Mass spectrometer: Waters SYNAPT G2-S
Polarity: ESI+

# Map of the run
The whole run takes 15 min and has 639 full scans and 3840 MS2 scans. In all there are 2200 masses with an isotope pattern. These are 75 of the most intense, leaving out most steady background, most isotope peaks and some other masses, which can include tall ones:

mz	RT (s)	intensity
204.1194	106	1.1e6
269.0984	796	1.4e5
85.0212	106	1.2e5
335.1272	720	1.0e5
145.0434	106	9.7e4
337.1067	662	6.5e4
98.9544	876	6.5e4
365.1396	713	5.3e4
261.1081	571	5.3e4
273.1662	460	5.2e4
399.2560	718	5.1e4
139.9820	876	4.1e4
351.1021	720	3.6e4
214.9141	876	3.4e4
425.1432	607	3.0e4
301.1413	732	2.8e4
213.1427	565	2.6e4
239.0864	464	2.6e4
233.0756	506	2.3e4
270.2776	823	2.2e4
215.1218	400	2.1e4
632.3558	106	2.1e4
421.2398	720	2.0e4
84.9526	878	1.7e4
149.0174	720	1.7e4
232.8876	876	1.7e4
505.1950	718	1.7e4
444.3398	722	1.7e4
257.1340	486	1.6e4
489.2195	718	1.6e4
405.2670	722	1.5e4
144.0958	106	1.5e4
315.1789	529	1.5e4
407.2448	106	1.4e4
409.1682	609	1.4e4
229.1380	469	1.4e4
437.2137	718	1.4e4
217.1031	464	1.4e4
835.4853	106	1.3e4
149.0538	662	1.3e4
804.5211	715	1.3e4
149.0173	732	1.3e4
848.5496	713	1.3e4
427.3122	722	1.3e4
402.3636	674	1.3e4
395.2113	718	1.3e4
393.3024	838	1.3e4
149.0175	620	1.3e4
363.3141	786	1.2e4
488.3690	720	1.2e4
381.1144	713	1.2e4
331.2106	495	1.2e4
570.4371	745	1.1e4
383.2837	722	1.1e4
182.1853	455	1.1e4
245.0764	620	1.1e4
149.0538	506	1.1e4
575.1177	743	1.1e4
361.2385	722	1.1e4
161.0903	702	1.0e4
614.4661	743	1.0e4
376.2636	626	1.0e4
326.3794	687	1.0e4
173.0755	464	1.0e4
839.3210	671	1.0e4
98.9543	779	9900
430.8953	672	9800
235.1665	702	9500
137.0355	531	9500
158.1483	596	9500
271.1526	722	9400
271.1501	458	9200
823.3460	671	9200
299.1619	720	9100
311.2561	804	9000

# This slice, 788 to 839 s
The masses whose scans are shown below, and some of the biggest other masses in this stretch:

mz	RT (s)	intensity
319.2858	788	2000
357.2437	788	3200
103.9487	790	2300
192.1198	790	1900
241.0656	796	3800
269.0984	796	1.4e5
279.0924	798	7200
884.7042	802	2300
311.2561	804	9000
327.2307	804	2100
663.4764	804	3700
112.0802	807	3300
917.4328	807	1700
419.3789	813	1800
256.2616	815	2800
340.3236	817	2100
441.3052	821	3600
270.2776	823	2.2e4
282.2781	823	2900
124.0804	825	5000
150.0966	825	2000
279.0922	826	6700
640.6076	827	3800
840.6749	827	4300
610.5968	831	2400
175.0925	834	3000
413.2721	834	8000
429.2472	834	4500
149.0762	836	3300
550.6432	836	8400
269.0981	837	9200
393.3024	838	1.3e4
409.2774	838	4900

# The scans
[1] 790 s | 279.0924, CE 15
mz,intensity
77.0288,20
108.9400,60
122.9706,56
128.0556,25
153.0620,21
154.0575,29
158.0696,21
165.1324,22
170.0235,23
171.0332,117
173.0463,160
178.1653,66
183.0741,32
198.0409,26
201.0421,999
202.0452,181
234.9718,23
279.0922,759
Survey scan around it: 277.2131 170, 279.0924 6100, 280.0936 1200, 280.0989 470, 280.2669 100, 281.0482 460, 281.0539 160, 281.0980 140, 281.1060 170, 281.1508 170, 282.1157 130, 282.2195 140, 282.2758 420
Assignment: Likely Triphenylphosphine oxide, O=P(c1ccccc1)(c1ccccc1)c1ccccc1 (C18H15OP, [M+H]+). Some main peaks are unassigned, so the spectrum may be mixed.

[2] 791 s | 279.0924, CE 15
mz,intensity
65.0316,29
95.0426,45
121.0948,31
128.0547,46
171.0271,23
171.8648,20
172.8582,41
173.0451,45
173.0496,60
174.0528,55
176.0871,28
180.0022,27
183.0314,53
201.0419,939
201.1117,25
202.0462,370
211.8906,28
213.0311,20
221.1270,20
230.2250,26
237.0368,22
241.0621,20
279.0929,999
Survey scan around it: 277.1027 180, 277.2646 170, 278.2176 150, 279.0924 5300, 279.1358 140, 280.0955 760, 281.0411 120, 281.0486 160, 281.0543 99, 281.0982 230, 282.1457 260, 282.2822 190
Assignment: Likely Triphenylphosphine oxide, O=P(c1ccccc1)(c1ccccc1)c1ccccc1 (C18H15OP, [M+H]+). Some main peaks are unassigned, so the spectrum may be mixed.

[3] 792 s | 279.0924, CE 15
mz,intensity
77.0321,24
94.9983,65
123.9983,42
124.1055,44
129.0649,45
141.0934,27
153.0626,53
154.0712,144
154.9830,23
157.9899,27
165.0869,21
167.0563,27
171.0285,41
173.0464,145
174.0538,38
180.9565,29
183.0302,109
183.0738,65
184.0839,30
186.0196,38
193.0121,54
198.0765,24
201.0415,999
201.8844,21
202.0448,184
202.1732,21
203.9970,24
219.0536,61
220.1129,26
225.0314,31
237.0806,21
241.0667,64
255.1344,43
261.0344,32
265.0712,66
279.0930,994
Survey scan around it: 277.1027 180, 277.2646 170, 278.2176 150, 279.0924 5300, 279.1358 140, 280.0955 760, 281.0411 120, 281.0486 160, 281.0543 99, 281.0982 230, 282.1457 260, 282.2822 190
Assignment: The ion is C18H16OP+. A better scan would help confirm this. Some main peaks are unassigned, so the spectrum may be mixed.

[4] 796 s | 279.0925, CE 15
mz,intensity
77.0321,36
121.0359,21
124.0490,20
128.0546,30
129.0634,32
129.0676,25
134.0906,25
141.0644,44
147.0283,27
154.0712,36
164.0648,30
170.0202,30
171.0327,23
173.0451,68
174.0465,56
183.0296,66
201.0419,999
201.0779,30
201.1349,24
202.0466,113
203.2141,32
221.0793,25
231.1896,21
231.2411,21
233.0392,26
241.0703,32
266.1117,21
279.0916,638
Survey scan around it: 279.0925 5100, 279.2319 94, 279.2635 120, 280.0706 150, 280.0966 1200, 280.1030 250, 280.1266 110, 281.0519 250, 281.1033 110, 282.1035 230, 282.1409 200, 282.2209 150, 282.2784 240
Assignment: The ion is C18H16OP+. A better scan would help confirm this. Some main peaks are unassigned, so the spectrum may be mixed.

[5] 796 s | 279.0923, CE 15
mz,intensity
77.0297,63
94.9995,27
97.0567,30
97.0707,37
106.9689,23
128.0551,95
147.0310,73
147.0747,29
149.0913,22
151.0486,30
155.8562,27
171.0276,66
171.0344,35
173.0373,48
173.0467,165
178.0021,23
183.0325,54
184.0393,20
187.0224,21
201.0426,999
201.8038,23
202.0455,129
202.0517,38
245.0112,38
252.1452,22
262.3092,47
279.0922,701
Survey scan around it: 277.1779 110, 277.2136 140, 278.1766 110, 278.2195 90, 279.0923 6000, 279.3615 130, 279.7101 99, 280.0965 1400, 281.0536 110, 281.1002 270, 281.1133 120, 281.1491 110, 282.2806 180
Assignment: Likely Triphenylphosphine oxide, O=P(c1ccccc1)(c1ccccc1)c1ccccc1 (C18H15OP, [M+H]+). Some main peaks are unassigned, so the spectrum may be mixed.

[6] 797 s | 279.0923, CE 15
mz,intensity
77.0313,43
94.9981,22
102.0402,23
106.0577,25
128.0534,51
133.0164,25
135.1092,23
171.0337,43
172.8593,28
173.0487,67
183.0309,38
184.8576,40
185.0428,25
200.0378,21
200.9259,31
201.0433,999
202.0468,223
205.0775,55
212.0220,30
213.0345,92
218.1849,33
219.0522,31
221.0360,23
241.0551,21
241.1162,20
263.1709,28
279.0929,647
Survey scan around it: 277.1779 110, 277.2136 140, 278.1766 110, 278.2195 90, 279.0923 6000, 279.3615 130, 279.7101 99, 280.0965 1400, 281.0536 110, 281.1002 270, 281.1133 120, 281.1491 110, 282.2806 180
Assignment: Likely Triphenylphosphine oxide, O=P(c1ccccc1)(c1ccccc1)c1ccccc1 (C18H15OP, [M+H]+). Estimated probability 0.71. Class: Benzene and substituted derivatives.
Candidates for C18H15OP [M+H]+, with the chance of each:
- Triphenylphosphine oxide, O=P(c1ccccc1)(c1ccccc1)c1ccccc1, p=0.71
- something else, p=0.29
Peaks:
- 201.0433 C12H10OP+ from *P(=O)(c1ccccc1)c1ccccc1
- 279.0929 C18H16OP+ precursor

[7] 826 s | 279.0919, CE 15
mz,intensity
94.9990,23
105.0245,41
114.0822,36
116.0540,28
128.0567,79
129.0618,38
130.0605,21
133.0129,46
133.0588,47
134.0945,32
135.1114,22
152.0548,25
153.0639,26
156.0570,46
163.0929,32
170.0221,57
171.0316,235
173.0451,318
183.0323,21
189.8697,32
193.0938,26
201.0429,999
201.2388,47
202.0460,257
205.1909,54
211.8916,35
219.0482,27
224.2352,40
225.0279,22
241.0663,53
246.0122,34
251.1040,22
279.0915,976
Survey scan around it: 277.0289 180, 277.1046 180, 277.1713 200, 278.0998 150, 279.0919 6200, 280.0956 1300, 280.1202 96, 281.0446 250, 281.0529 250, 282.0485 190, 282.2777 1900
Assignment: Likely Triphenylphosphine oxide, O=P(c1ccccc1)(c1ccccc1)c1ccccc1 (C18H15OP, [M+H]+). Some main peaks are unassigned, so the spectrum may be mixed.

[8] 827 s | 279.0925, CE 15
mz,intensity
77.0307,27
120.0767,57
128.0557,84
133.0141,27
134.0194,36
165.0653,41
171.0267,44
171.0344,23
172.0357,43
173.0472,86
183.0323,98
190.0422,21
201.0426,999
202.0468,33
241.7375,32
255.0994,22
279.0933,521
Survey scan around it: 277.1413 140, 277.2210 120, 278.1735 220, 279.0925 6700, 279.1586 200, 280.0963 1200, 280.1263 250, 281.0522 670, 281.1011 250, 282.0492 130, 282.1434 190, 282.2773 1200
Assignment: Likely Triphenylphosphine oxide, O=P(c1ccccc1)(c1ccccc1)c1ccccc1 (C18H15OP, [M+H]+). Some main peaks are unassigned, so the spectrum may be mixed.

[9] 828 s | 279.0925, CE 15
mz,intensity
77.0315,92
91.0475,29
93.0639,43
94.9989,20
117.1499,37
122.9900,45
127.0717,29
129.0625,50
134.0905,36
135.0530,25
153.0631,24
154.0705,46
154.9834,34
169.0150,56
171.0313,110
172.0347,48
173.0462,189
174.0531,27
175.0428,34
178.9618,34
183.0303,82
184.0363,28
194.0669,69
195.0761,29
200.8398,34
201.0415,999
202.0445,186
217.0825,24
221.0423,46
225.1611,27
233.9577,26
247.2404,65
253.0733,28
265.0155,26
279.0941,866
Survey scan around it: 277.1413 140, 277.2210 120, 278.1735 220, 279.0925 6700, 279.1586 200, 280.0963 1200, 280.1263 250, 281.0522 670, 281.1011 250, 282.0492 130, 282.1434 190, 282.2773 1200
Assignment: The ion is C18H16OP+. A better scan would help confirm this. Some main peaks are unassigned, so the spectrum may be mixed.

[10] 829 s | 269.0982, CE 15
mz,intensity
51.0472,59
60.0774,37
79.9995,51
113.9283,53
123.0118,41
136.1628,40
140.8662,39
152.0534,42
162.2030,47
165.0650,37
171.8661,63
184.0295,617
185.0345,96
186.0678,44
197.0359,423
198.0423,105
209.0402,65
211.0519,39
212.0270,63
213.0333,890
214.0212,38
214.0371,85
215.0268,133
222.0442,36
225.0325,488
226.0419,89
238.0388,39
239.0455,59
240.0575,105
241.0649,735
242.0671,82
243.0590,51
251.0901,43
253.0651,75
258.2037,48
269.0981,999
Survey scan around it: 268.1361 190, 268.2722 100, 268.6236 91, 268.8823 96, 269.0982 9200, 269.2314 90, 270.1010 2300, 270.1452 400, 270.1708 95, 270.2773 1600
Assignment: Best ion formula, uncertain: C17H17OS+. A better scan would help confirm this. Some main peaks are unassigned, so the spectrum may be mixed.

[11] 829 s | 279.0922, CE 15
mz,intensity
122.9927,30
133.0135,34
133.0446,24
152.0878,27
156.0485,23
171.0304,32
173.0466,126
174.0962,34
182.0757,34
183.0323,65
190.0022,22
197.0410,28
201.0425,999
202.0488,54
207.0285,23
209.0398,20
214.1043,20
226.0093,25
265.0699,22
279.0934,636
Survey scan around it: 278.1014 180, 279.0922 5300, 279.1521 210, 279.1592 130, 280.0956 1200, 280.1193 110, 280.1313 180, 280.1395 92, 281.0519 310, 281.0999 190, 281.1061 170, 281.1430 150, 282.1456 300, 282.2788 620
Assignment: The ion is C18H16OP+. A better scan would help confirm this. Some main peaks are unassigned, so the spectrum may be mixed.

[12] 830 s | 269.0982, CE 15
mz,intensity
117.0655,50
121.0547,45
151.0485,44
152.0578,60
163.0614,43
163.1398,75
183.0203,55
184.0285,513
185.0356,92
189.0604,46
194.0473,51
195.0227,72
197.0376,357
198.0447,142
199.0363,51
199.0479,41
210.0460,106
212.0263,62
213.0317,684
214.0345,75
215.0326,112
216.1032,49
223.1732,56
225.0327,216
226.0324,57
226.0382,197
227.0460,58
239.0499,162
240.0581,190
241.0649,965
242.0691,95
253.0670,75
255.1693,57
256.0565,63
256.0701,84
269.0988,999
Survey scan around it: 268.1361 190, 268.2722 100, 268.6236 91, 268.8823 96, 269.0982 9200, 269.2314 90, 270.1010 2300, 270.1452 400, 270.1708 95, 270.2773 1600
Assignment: Best ion formula, uncertain: C17H17OS+. A better scan would help confirm this. Some main peaks are unassigned, so the spectrum may be mixed.

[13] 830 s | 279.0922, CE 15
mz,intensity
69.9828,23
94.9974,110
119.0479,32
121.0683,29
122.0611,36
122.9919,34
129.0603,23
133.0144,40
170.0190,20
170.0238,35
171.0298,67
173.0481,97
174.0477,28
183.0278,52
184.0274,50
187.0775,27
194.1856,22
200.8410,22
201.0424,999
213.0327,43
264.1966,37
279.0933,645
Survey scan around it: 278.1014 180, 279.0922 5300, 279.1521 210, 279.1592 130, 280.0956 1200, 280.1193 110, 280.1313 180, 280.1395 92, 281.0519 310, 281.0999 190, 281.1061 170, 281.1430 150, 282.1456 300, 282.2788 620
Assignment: [M+H]+ of C18H15OP; best candidate, uncertain: Triphenylphosphine oxide, O=P(c1ccccc1)(c1ccccc1)c1ccccc1. Some main peaks are unassigned, so the spectrum may be mixed.

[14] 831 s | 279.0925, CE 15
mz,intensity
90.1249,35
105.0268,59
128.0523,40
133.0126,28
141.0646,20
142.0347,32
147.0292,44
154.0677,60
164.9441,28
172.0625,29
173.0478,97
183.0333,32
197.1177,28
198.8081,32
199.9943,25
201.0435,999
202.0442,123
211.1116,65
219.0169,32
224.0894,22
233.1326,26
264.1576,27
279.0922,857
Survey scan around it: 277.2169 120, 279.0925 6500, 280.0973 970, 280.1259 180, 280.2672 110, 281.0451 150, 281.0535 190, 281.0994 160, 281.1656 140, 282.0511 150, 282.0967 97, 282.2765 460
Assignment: Likely Triphenylphosphine oxide, O=P(c1ccccc1)(c1ccccc1)c1ccccc1 (C18H15OP, [M+H]+). Estimated probability 0.71. Class: Benzene and substituted derivatives.
Candidates for C18H15OP [M+H]+, with the chance of each:
- Triphenylphosphine oxide, O=P(c1ccccc1)(c1ccccc1)c1ccccc1, p=0.71
- something else, p=0.29
Peaks:
- 201.0435 C12H10OP+ from *P(=O)(c1ccccc1)c1ccccc1
- 279.0922 C18H16OP+ precursor

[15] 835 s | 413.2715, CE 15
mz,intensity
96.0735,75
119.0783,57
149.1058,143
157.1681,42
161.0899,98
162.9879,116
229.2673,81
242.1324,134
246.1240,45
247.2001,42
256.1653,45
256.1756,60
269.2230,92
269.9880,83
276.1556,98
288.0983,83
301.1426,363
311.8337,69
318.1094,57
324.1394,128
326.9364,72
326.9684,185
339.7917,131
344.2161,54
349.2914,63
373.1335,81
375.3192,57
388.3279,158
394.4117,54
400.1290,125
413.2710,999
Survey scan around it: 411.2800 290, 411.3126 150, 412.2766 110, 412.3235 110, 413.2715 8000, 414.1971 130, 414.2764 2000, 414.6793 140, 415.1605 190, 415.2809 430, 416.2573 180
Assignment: No confident formula. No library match.

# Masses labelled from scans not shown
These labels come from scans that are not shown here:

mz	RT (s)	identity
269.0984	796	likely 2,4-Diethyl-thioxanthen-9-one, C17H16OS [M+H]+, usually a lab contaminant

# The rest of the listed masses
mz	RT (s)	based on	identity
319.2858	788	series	likely an ethoxylated polymer, one of a series with steps of C2H4O
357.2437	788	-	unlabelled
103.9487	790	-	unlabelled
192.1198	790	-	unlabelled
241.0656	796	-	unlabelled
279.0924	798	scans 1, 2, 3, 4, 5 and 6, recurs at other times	likely Triphenylphosphine oxide, C18H15OP [M+H]+ (the spectrum may be mixed), usually a lab contaminant (perhaps background, or a peak's tail)
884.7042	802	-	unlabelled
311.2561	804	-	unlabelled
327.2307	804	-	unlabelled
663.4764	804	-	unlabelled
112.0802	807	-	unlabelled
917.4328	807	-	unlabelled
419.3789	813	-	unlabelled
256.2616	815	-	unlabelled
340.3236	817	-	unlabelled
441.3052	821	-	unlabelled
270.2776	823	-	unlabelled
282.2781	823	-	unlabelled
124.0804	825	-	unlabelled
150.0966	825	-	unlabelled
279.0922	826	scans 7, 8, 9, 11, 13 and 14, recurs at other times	likely Triphenylphosphine oxide, C18H15OP [M+H]+ (the spectrum may be mixed), usually a lab contaminant (perhaps background, or a peak's tail)
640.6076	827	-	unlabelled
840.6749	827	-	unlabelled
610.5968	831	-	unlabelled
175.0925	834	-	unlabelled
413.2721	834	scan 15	unlabelled
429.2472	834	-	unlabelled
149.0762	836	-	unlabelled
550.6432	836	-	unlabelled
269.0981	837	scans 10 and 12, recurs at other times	tentatively C17H17OS+ (the spectrum may be mixed) (perhaps background, or a peak's tail)
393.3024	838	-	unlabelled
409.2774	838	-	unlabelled